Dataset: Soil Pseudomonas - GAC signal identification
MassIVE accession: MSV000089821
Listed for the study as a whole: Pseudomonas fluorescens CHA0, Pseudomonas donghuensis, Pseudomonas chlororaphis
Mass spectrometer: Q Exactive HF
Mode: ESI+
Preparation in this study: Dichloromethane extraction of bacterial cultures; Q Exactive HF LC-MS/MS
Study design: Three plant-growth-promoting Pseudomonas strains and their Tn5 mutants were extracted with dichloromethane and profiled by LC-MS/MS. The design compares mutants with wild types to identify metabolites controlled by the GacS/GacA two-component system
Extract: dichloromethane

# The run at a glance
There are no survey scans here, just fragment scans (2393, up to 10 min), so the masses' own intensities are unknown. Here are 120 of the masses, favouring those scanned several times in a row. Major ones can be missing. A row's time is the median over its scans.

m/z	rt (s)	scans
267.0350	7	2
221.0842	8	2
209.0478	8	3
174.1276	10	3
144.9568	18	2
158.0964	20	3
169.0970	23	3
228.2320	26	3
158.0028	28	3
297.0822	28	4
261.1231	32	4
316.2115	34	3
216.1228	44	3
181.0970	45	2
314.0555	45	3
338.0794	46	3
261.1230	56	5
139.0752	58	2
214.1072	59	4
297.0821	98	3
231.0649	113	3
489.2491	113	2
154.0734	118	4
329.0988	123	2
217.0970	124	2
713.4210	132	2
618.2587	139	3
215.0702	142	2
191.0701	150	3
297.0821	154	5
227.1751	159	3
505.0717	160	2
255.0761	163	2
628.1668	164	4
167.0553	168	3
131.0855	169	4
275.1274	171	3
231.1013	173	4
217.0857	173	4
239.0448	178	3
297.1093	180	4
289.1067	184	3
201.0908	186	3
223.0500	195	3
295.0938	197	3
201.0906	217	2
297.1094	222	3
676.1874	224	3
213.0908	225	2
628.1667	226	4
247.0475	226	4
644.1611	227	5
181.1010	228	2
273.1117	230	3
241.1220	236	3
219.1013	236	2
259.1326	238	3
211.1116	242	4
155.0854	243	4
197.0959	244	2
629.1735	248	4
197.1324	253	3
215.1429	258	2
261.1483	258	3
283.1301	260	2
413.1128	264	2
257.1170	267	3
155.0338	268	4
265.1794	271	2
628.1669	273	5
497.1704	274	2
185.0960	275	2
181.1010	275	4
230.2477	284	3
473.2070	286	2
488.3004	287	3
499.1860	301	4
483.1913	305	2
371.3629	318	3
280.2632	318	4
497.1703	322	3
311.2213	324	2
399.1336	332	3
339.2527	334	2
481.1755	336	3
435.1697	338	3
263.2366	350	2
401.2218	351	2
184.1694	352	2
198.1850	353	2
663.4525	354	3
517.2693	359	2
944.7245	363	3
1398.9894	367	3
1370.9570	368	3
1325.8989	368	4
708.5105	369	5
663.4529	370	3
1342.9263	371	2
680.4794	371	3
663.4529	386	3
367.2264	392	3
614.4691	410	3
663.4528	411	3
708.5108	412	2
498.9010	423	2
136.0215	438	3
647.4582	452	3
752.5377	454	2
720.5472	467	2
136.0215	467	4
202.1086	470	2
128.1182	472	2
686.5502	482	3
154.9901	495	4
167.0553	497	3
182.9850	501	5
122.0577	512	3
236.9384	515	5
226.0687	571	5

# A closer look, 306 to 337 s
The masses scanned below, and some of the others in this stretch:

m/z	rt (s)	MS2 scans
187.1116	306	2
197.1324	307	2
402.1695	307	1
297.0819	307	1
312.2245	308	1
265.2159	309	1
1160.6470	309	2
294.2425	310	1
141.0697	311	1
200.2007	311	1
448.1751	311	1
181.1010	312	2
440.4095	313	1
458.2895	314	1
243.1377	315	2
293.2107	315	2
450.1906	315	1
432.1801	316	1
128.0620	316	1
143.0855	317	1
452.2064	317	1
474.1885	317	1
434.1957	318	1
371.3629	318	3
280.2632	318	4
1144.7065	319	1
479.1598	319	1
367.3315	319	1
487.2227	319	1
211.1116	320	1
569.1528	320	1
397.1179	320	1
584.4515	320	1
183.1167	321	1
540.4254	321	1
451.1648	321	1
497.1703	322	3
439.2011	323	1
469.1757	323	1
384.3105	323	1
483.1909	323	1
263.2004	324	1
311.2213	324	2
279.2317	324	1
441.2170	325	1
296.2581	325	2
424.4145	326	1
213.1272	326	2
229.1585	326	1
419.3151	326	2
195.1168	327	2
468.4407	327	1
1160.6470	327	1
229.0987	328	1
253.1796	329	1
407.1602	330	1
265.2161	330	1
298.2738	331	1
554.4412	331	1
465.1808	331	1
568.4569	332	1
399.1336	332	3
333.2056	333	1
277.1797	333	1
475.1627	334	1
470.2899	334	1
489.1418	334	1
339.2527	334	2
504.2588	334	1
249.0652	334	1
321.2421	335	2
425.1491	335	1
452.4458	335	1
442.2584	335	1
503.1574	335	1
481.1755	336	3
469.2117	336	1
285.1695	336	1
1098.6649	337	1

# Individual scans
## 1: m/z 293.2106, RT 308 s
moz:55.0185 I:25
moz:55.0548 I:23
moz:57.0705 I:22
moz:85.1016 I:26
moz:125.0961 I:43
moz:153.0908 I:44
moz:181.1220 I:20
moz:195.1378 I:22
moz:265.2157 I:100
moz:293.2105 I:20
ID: Composition C18H29O3+; not identified further.
Fragment ions: m/z 293.2105 C18H29O3+ (precursor); m/z 265.2157 C17H29O2+ loss of CO; m/z 195.1378 C12H19O2+ loss of C6H10O; m/z 181.1220 C11H17O2+; m/z 153.0908 C9H13O2+; m/z 125.0961 C8H13O+; m/z 85.1016 C6H13+; m/z 57.0705 C4H9+; m/z 55.0548 C4H7+; m/z 55.0185 C3H3O+

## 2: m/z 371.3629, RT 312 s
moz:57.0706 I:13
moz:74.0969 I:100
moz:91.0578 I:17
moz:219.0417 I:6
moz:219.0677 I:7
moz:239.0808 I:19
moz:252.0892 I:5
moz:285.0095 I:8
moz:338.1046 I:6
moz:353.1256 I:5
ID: Ion formula probably C22H47N2O2+.
Fragment ions: m/z 74.0969 C4H12N+; m/z 57.0706 C4H9+

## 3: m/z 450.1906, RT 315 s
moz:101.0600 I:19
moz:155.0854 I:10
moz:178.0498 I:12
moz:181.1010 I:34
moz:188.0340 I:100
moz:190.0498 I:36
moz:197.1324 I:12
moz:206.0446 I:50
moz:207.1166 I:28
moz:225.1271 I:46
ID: Composition C26H28NO6+; not identified further.
Fragment ions: m/z 225.1271 C16H17O+; m/z 207.1166 C16H15+; m/z 206.0446 C10H8NO4+; m/z 197.1324 C15H17+; m/z 190.0498 C10H8NO3+; m/z 188.0340 C10H6NO3+; m/z 181.1010 C14H13+; m/z 178.0498 C9H8NO3+; m/z 155.0854 C12H11+; m/z 101.0600 C5H9O2+

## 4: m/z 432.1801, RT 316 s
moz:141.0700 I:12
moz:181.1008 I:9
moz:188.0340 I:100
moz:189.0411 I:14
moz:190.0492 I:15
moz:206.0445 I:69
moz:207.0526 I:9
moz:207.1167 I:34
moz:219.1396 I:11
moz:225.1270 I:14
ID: Composition C26H26NO5+; not identified further. This ion alone may not settle the call.
Fragment ions: m/z 225.1270 C16H17O+; m/z 207.1167 C16H15+; m/z 206.0445 C10H8NO4+; m/z 190.0492 C10H8NO3+; m/z 188.0340 C10H6NO3+; m/z 181.1008 C14H13+; m/z 141.0700 C11H9+

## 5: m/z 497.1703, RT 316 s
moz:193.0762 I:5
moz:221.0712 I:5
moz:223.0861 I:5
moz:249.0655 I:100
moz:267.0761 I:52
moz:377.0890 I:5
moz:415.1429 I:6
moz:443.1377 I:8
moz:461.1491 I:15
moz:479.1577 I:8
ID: Ion formula probably C29H25N2O6+.
Fragment ions: m/z 461.1491 C29H21N2O4+ loss of 2 H2O; m/z 267.0761 C15H11N2O3+; m/z 249.0655 C15H9N2O2+; m/z 223.0861 C14H11N2O+; m/z 221.0712 C14H9N2O+; m/z 193.0762 C13H9N2+

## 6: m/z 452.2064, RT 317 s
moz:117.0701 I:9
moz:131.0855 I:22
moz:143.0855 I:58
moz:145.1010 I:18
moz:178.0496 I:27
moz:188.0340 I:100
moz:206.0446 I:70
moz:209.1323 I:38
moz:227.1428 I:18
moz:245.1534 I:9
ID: Ion C26H30NO6+, likely [M+H]+ of C26H29NO6; structure open.
Fragment ions: m/z 245.1534 C16H21O2+; m/z 227.1428 C16H19O+; m/z 209.1323 C16H17+; m/z 206.0446 C10H8NO4+; m/z 188.0340 C10H6NO3+; m/z 178.0496 C9H8NO3+; m/z 145.1010 C11H13+; m/z 143.0855 C11H11+; m/z 131.0855 C10H11+; m/z 117.0701 C9H9+

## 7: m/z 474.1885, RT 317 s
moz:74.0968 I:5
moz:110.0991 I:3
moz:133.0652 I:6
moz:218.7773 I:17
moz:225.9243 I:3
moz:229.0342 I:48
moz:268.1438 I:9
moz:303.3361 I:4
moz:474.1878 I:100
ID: Elutes with scan 6, and the two masses fit one molecule, C26H29NO6, as [M+H]+ there and [M+Na]+ here. The ion is then C26H29NNaO6+.
Fragment ions: m/z 474.1878 C26H29NNaO6+ (precursor); m/z 268.1438 C16H21NaO2+•; m/z 229.0342 C10H8NNaO4+•; m/z 133.0652 C9H9O+; m/z 74.0968 C4H12N+

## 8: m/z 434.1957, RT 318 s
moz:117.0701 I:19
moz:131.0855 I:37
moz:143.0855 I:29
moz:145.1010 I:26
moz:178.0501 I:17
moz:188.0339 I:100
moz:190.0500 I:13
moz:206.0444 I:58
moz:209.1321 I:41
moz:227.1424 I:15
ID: Comes out with scan 6, and the two masses fit one molecule, C26H29NO6, as [M+H]+ there and [M+H-H2O]+ here. The ion is then C26H28NO5+.
Fragment ions: m/z 227.1424 C16H19O+; m/z 209.1321 C16H17+; m/z 206.0444 C10H8NO4+; m/z 190.0500 C10H8NO3+; m/z 188.0339 C10H6NO3+; m/z 178.0501 C9H8NO3+; m/z 145.1010 C11H13+; m/z 143.0855 C11H11+; m/z 131.0855 C10H11+; m/z 117.0701 C9H9+

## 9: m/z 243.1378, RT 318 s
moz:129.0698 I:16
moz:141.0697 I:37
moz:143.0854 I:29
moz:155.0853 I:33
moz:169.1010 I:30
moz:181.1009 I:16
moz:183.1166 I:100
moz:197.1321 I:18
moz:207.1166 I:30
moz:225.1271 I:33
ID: Composition C16H19O2+; not identified further.
Fragment ions: m/z 225.1271 C16H17O+ loss of H2O; m/z 207.1166 C16H15+ loss of 2 H2O; m/z 197.1321 C15H17+ loss of CH2O2; m/z 183.1166 C14H15+ loss of C2H4O2; m/z 181.1009 C14H13+ loss of C2H6O2; m/z 169.1010 C13H13+ loss of C3H6O2; m/z 155.0853 C12H11+ loss of C4H8O2; m/z 143.0854 C11H11+; m/z 141.0697 C11H9+; m/z 129.0698 C10H9+
Possible structures (probability): 6-[2-[(E)-3-hydroxybut-1-enyl]phenyl]hex-5-enoic acid, CC(O)C=Cc1ccccc1C=CCCCC(=O)O as [M+H-H2O]+: 21%; O=C1CCC2(O1)C1CCC2Cc2ccccc2C1 as [M+H]+: 4%; O=C(O)CCC1(O)C2CCC1Cc1ccccc1C2 as [M+H-H2O]+: 3%; something else: 72%

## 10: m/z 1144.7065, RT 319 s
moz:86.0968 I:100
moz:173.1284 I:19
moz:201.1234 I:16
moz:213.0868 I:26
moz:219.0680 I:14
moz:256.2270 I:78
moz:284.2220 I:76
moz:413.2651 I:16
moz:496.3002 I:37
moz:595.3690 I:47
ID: By mass alone: 173.1284 C8H17N2O2+, 86.0968 C5H12N+. Commonly read as 86.0968 (leucine or isoleucine immonium), though other structures fit. Formula: undetermined. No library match.

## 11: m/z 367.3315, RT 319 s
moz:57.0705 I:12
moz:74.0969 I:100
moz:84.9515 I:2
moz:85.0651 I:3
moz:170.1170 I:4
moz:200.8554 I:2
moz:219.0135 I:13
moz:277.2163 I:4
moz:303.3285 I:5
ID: Ion formula probably C22H43N2O2+.
Fragment ions: m/z 74.0969 C4H12N+; m/z 57.0705 C4H9+
Possible structures for C22H42N2O2 [M+H]+ (probability): N',N'-diethyloctadec-9-enediamide, CCN(CC)C(=O)CCCCCCCC=CCCCCCCCC(N)=O: 9%; something else: 91%

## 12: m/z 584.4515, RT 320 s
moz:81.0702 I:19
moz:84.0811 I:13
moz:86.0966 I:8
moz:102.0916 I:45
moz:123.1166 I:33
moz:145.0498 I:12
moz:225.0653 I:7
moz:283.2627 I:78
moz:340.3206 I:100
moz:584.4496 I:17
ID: Ion C33H62NO7+, likely [M+H]+ of C33H61NO7; structure open. Likely class: Fatty Acyls.
Fragment ions: m/z 584.4496 C33H62NO7+ (precursor); m/z 340.3206 C21H42NO2+; m/z 283.2627 C18H35O2+; m/z 145.0498 C6H9O4+; m/z 123.1166 C9H15+; m/z 102.0916 C5H12NO+; m/z 86.0966 C5H12N+; m/z 84.0811 C5H10N+; m/z 81.0702 C6H9+
Possible structures for C33H61NO7 [M+H]+ (probability): CCCCCCCCCCCCCCCC(=O)OCCN1C(C)(C)CC(OC(=O)CCC(=O)OCCO)CC1(C)C (in silico): 19%; something else: 81%

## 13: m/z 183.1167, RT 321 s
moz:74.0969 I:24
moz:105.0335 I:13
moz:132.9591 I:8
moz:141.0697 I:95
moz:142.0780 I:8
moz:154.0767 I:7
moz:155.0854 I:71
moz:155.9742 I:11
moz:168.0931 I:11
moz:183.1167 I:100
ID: Composition C14H15+; not identified further.
Fragment ions: m/z 183.1167 C14H15+ (precursor); m/z 168.0931 C13H12+•; m/z 155.0854 C12H11+ loss of C2H4; m/z 141.0697 C11H9+ loss of C3H6

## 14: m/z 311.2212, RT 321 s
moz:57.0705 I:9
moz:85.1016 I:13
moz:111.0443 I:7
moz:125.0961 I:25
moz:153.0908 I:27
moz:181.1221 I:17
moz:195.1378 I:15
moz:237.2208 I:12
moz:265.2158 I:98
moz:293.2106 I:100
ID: Ion C18H31O4+, likely [M+H]+ of C18H30O4; structure open.
Fragment ions: m/z 293.2106 C18H29O3+ loss of H2O; m/z 265.2158 C17H29O2+ loss of CH2O2; m/z 237.2208 C16H29O+ loss of C2H2O3; m/z 195.1378 C12H19O2+; m/z 181.1221 C11H17O2+; m/z 153.0908 C9H13O2+; m/z 125.0961 C8H13O+; m/z 111.0443 C6H7O2+; m/z 85.1016 C6H13+; m/z 57.0705 C4H9+

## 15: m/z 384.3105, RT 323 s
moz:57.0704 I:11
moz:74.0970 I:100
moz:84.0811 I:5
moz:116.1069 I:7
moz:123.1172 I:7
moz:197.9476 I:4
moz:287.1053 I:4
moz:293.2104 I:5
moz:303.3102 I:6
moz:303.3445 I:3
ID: Ion formula probably C22H42NO4+.
Fragment ions: m/z 123.1172 C9H15+; m/z 116.1069 C6H14NO+; m/z 84.0811 C5H10N+; m/z 74.0970 C4H12N+; m/z 57.0704 C4H9+

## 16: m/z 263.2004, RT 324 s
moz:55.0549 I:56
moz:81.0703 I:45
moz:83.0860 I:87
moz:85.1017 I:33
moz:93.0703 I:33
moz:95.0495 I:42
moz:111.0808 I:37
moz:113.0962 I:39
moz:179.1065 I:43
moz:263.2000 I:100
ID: Composition C17H27O2+; not identified further.
Fragment ions: m/z 263.2000 C17H27O2+ (precursor); m/z 179.1065 C11H15O2+ loss of C6H12; m/z 113.0962 C7H13O+; m/z 111.0808 C7H11O+; m/z 95.0495 C6H7O+; m/z 93.0703 C7H9+; m/z 85.1017 C6H13+; m/z 83.0860 C6H11+; m/z 81.0703 C6H9+; m/z 55.0549 C4H7+

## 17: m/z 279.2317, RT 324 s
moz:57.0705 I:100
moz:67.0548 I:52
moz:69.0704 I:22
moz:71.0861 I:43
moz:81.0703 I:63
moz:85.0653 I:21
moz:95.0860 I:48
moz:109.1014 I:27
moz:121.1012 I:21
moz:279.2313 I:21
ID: Composition C18H31O2+; not identified further.
Fragment ions: m/z 279.2313 C18H31O2+ (precursor); m/z 121.1012 C9H13+; m/z 109.1014 C8H13+; m/z 95.0860 C7H11+; m/z 85.0653 C5H9O+; m/z 81.0703 C6H9+; m/z 71.0861 C5H11+; m/z 69.0704 C5H9+; m/z 67.0548 C5H7+; m/z 57.0705 C4H9+

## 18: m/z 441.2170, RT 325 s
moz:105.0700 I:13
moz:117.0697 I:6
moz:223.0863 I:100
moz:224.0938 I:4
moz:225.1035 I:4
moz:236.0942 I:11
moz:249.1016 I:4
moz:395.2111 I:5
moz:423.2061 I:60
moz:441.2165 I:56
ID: Ion C28H29N2O3+, likely [M+H]+ of C28H28N2O3; structure open.
Fragment ions: m/z 441.2165 C28H29N2O3+ (precursor); m/z 423.2061 C28H27N2O2+ loss of H2O; m/z 395.2111 C27H27N2O+ loss of CH2O2; m/z 249.1016 C16H13N2O+; m/z 236.0942 C15H12N2O+•; m/z 223.0863 C14H11N2O+; m/z 117.0697 C9H9+; m/z 105.0700 C8H9+

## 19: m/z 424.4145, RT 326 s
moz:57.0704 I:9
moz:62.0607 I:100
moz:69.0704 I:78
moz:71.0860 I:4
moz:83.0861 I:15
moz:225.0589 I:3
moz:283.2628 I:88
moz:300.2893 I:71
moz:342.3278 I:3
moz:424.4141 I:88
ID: Ion C27H54NO2+, likely [M+H]+ of C27H53NO2; structure open. Likely class: Fatty Acyls.
Fragment ions: m/z 424.4141 C27H54NO2+ (precursor); m/z 300.2893 C18H38NO2+; m/z 283.2628 C18H35O2+; m/z 83.0861 C6H11+; m/z 69.0704 C5H9+; m/z 62.0607 C2H8NO+; m/z 57.0704 C4H9+
Possible structures for C27H53NO2 [M+H]+ (probability): CCCCCCCCCCCCCCCC(=O)OCCN1C(C)(C)CCCC1(C)C (in silico): 19%; something else: 81%

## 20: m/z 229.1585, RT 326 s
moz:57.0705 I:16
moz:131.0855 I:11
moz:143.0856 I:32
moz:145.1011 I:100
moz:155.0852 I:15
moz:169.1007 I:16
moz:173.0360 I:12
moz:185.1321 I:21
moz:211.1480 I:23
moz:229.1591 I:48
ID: Composition C16H21O+; not identified further.
Fragment ions: m/z 229.1591 C16H21O+ (precursor); m/z 211.1480 C16H19+ loss of H2O; m/z 185.1321 C14H17+ loss of C2H4O; m/z 169.1007 C13H13+ loss of C3H8O; m/z 155.0852 C12H11+ loss of C4H10O; m/z 145.1011 C11H13+ loss of C5H8O; m/z 143.0856 C11H11+ loss of C5H10O; m/z 131.0855 C10H11+ loss of C6H10O; m/z 57.0705 C4H9+

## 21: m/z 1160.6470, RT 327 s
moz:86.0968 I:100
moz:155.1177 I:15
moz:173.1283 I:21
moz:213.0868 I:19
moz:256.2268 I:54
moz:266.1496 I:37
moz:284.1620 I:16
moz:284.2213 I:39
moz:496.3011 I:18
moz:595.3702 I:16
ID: By mass alone: 173.1283 C8H17N2O2+, 155.1177 C8H15N2O+, 86.0968 C5H12N+. Commonly read as 86.0968 (leucine or isoleucine immonium), though other structures fit. Formula: undetermined. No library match.

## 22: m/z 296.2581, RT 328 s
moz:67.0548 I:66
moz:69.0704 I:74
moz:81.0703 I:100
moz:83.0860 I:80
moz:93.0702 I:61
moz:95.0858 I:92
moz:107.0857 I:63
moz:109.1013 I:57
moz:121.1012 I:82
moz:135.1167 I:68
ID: Composition C18H34NO2+; not identified further.
Fragment ions: m/z 135.1167 C10H15+; m/z 121.1012 C9H13+; m/z 109.1013 C8H13+; m/z 107.0857 C8H11+; m/z 95.0858 C7H11+; m/z 93.0702 C7H9+; m/z 83.0860 C6H11+; m/z 81.0703 C6H9+; m/z 69.0704 C5H9+; m/z 67.0548 C5H7+

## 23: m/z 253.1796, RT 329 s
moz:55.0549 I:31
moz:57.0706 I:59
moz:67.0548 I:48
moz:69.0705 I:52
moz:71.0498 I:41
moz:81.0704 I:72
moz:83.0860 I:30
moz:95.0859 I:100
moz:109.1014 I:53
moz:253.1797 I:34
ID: Ion C15H25O3+, likely [M+H]+ of C15H24O3; structure open.
Fragment ions: m/z 253.1797 C15H25O3+ (precursor); m/z 109.1014 C8H13+; m/z 95.0859 C7H11+; m/z 83.0860 C6H11+; m/z 81.0704 C6H9+; m/z 71.0498 C4H7O+; m/z 69.0705 C5H9+; m/z 67.0548 C5H7+; m/z 57.0706 C4H9+; m/z 55.0549 C4H7+

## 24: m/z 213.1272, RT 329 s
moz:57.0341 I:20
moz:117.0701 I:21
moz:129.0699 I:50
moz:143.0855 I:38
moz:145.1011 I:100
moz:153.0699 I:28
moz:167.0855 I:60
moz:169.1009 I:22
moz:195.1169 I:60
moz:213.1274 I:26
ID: Composition C15H17O+; not identified further.
Fragment ions: m/z 213.1274 C15H17O+ (precursor); m/z 195.1169 C15H15+ loss of H2O; m/z 169.1009 C13H13+ loss of C2H4O; m/z 167.0855 C13H11+ loss of C2H6O; m/z 153.0699 C12H9+ loss of C3H8O; m/z 145.1011 C11H13+ loss of C4H4O; m/z 143.0855 C11H11+ loss of C4H6O; m/z 129.0699 C10H9+ loss of C5H8O; m/z 117.0701 C9H9+ loss of C6H8O; m/z 57.0341 C3H5O+

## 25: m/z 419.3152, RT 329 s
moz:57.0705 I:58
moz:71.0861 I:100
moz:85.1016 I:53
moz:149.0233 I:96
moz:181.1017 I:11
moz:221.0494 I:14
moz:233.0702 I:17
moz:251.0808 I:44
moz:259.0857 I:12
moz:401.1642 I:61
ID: Ion C26H43O4+, likely [M+H]+ of C26H42O4; structure open. Likely class: Benzene and substituted derivatives.
Fragment ions: m/z 181.1017 C14H13+; m/z 149.0233 C8H5O3+; m/z 85.1016 C6H13+; m/z 71.0861 C5H11+; m/z 57.0705 C4H9+
Possible structures for C26H42O4 [M+H]+ (probability): Maxacalcitol, C=C1C(=CC=C2CCCC3(C)C2CCC3C(C)OCCC(C)(C)O)CC(O)CC1O: 29%; Diisononyl phthalate, CC(C)CCCCCCOC(=O)c1ccccc1C(=O)OCCCCCCC(C)C: 9%; Octyl decyl phthalate, CCCCCCCCCCOC(=O)c1ccccc1C(=O)OCCCCCCCC: 8%; something else: 54%

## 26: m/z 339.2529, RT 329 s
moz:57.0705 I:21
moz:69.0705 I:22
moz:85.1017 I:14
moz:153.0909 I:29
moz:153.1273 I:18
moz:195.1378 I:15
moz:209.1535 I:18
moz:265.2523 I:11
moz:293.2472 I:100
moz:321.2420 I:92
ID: Ion C20H35O4+, likely [M+H]+ of C20H34O4; structure open.
Fragment ions: m/z 321.2420 C20H33O3+ loss of H2O; m/z 293.2472 C19H33O2+ loss of CH2O2; m/z 265.2523 C18H33O+ loss of C2H2O3; m/z 209.1535 C13H21O2+; m/z 195.1378 C12H19O2+; m/z 153.1273 C10H17O+; m/z 153.0909 C9H13O2+; m/z 85.1017 C6H13+; m/z 69.0705 C5H9+; m/z 57.0705 C4H9+

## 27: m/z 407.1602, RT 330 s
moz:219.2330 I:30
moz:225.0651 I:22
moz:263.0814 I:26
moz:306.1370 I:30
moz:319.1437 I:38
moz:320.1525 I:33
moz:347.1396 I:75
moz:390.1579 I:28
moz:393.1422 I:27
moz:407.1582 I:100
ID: Composition C23H23N2O5+; not identified further.
Fragment ions: m/z 407.1582 C23H23N2O5+ (precursor); m/z 390.1579 C23H22N2O4+•; m/z 347.1396 C21H19N2O3+ loss of C2H4O2; m/z 320.1525 C20H20N2O2+•; m/z 319.1437 C20H19N2O2+ loss of C3H4O3; m/z 306.1370 C19H18N2O2+•; m/z 263.0814 C16H11N2O2+

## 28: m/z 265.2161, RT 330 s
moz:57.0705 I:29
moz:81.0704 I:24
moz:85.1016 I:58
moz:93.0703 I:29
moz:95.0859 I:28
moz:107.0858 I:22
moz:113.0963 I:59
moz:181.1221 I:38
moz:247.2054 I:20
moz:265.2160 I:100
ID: Composition C17H29O2+; not identified further.
Fragment ions: m/z 265.2160 C17H29O2+ (precursor); m/z 247.2054 C17H27O+ loss of H2O; m/z 181.1221 C11H17O2+ loss of C6H12; m/z 113.0963 C7H13O+; m/z 107.0858 C8H11+; m/z 95.0859 C7H11+; m/z 93.0703 C7H9+; m/z 85.1016 C6H13+; m/z 81.0704 C6H9+; m/z 57.0705 C4H9+

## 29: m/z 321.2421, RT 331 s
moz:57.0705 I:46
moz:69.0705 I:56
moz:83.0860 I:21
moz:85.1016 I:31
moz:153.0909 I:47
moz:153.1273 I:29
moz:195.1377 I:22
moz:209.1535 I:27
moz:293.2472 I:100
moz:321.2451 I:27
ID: Appears at about the same time as scan 26, and the two masses fit one molecule, C20H34O4, as [M+H]+ there and [M+H-H2O]+ here. That would make the ion C20H33O3+.
Fragment ions: m/z 321.2451 C20H33O3+ (precursor); m/z 293.2472 C19H33O2+ loss of CO; m/z 209.1535 C13H21O2+; m/z 195.1377 C12H19O2+; m/z 153.1273 C10H17O+; m/z 153.0909 C9H13O2+; m/z 85.1016 C6H13+; m/z 83.0860 C6H11+; m/z 69.0705 C5H9+; m/z 57.0705 C4H9+

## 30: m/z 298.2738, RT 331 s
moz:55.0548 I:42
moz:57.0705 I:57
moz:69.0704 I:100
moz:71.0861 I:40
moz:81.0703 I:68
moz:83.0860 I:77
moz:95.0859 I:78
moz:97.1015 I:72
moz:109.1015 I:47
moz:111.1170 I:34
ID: Composition C18H36NO2+; not identified further.
Fragment ions: m/z 111.1170 C8H15+; m/z 109.1015 C8H13+; m/z 97.1015 C7H13+; m/z 95.0859 C7H11+; m/z 83.0860 C6H11+; m/z 81.0703 C6H9+; m/z 71.0861 C5H11+; m/z 69.0704 C5H9+; m/z 57.0705 C4H9+; m/z 55.0548 C4H7+

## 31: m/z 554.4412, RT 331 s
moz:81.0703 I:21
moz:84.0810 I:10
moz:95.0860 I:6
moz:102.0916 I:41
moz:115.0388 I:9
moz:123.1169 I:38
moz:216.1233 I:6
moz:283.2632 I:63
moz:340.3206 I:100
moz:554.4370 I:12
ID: Composition C32H60NO6+; not identified further. Likely class: Fatty Acyls.
Fragment ions: m/z 554.4370 C32H60NO6+ (precursor); m/z 340.3206 C21H42NO2+; m/z 283.2632 C18H35O2+; m/z 216.1233 C10H18NO4+; m/z 123.1169 C9H15+; m/z 115.0388 C5H7O3+; m/z 102.0916 C5H12NO+; m/z 95.0860 C7H11+; m/z 84.0810 C5H10N+; m/z 81.0703 C6H9+

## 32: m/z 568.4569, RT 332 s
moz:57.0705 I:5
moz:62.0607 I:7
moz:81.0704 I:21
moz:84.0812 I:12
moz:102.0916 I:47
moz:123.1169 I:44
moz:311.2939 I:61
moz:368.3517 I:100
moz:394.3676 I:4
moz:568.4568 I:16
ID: Ion C33H62NO6+, likely [M+H]+ of C33H61NO6; structure open.
Fragment ions: m/z 568.4568 C33H62NO6+ (precursor); m/z 394.3676 C25H48NO2+; m/z 368.3517 C23H46NO2+; m/z 311.2939 C20H39O2+; m/z 123.1169 C9H15+; m/z 102.0916 C5H12NO+; m/z 84.0812 C5H10N+; m/z 81.0704 C6H9+; m/z 62.0607 C2H8NO+; m/z 57.0705 C4H9+
Possible structures for C33H61NO6 [M+H]+ (probability): CCCCCCCCCCCCCCCCCC(=O)OCCN1C(C)(C)CC(OC(=O)CCC(=O)O)CC1(C)C (in silico): 22%; something else: 78%

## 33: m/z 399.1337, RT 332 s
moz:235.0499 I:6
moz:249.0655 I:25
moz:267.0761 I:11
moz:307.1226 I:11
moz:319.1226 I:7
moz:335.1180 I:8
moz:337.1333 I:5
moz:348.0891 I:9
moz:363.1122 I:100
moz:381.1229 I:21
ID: Ion C24H19N2O4+, likely [M+H]+ of C24H18N2O4; structure open. Likely class: Diazanaphthalenes.
Fragment ions: m/z 381.1229 C24H17N2O3+ loss of H2O; m/z 363.1122 C24H15N2O2+ loss of 2 H2O; m/z 337.1333 C23H17N2O+ loss of CH2O3; m/z 335.1180 C23H15N2O+ loss of CH2O2 + H2O; m/z 319.1226 C23H15N2+ loss of CH4O4; m/z 307.1226 C22H15N2+ loss of C2H4O4; m/z 267.0761 C15H11N2O3+; m/z 249.0655 C15H9N2O2+

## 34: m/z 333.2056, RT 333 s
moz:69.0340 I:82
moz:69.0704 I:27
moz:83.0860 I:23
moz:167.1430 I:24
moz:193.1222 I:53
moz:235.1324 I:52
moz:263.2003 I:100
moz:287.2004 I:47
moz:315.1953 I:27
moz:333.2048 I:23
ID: Composition C20H29O4+; not identified further.
Fragment ions: m/z 333.2048 C20H29O4+ (precursor); m/z 315.1953 C20H27O3+ loss of H2O; m/z 287.2004 C19H27O2+ loss of CH2O2; m/z 263.2003 C17H27O2+ loss of C3H2O2; m/z 235.1324 C14H19O3+ loss of C6H10O; m/z 193.1222 C12H17O2+; m/z 167.1430 C11H19O+; m/z 83.0860 C6H11+; m/z 69.0704 C5H9+; m/z 69.0340 C4H5O+

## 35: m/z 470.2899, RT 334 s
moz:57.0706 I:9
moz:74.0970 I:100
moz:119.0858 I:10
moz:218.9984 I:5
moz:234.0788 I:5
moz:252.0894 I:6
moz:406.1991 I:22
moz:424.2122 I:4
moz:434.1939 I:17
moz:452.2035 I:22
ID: By mass alone: 119.0858 C9H11+, 74.0970 C4H12N+. Formula: undetermined. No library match.

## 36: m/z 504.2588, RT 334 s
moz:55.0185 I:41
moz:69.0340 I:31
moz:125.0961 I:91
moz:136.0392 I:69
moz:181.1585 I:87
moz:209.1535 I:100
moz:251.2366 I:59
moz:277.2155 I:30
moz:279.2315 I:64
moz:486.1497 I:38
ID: By mass alone: 136.0392 C7H6NO2+, 125.0961 C8H13O+, 69.0340 C4H5O+. Formula: undetermined. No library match.

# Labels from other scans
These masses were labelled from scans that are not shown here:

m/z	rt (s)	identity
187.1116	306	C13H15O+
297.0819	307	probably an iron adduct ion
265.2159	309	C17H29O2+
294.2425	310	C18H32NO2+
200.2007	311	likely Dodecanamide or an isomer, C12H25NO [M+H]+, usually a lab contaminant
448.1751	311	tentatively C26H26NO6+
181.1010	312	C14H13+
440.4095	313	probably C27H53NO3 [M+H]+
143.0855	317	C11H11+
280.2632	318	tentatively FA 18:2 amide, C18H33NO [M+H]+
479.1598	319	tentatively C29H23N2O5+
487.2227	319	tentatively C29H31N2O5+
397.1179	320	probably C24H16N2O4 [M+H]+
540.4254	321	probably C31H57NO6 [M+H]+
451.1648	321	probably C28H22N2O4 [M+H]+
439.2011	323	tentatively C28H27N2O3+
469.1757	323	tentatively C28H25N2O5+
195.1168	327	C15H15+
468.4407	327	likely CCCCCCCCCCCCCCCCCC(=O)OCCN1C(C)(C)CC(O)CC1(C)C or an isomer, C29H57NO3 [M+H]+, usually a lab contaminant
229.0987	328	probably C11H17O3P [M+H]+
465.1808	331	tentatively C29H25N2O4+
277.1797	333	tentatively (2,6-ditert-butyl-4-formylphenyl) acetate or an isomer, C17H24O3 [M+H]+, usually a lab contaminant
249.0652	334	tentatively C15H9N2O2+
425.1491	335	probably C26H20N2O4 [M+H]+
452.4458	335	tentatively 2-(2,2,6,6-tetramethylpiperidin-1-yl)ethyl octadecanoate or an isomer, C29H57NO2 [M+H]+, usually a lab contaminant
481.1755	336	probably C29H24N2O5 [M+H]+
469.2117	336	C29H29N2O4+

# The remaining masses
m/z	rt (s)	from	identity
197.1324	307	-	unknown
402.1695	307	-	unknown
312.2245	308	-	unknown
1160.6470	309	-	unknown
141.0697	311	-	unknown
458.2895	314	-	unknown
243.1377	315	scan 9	C16H19O2+
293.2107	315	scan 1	C18H29O3+
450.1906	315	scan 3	C26H28NO6+
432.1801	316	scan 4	probably C26H26NO5+
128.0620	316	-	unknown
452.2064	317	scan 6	probably C26H29NO6 [M+H]+
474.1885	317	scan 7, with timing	probably [M+Na]+ of the molecule that gives 452.2064 (C26H29NO6)
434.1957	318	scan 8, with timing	probably [M+H-H2O]+ of the molecule that gives 452.2064 (C26H29NO6)
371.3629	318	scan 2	tentatively C22H47N2O2+
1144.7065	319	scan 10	unknown
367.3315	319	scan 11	tentatively C22H43N2O2+
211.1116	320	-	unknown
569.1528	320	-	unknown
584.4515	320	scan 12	probably C33H61NO7 [M+H]+
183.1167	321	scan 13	C14H15+
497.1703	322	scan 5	tentatively C29H25N2O6+
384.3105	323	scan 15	tentatively C22H42NO4+
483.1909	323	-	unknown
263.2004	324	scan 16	C17H27O2+
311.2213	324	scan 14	probably C18H30O4 [M+H]+
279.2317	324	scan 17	C18H31O2+
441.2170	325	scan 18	probably C28H28N2O3 [M+H]+
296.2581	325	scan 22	C18H34NO2+
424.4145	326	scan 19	probably C27H53NO2 [M+H]+
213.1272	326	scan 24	C15H17O+
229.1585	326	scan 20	C16H21O+
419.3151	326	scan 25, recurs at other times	probably C26H42O4 [M+H]+ (perhaps background, or a peak's tail)
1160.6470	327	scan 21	unknown
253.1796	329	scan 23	probably C15H24O3 [M+H]+
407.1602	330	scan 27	C23H23N2O5+
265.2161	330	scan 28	C17H29O2+
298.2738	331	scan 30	C18H36NO2+
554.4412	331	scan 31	C32H60NO6+
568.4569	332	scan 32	probably C33H61NO6 [M+H]+
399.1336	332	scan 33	probably C24H18N2O4 [M+H]+
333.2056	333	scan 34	C20H29O4+
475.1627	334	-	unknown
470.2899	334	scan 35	unknown
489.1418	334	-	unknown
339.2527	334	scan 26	probably C20H34O4 [M+H]+
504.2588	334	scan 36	unknown
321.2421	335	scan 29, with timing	probably [M+H-H2O]+ of the molecule that gives 339.2527 (C20H34O4)
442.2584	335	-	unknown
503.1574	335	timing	probably [M+Na]+ of the molecule that gives 481.1755 (C29H24N2O5)
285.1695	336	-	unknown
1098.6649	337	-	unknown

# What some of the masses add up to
- At 317 s, 3 masses probably come from one molecule, C26H29NO6: 452.2064 [M+H]+, 474.1885 [M+Na]+ and 434.1957 [M+H-H2O]+.
- At 334 s, 2 masses probably come from one molecule, C20H34O4: 339.2527 [M+H]+ and 321.2421 [M+H-H2O]+.
- At 336 s, 2 masses probably come from one molecule, C29H24N2O5: 481.1755 [M+H]+ and 503.1574 [M+Na]+.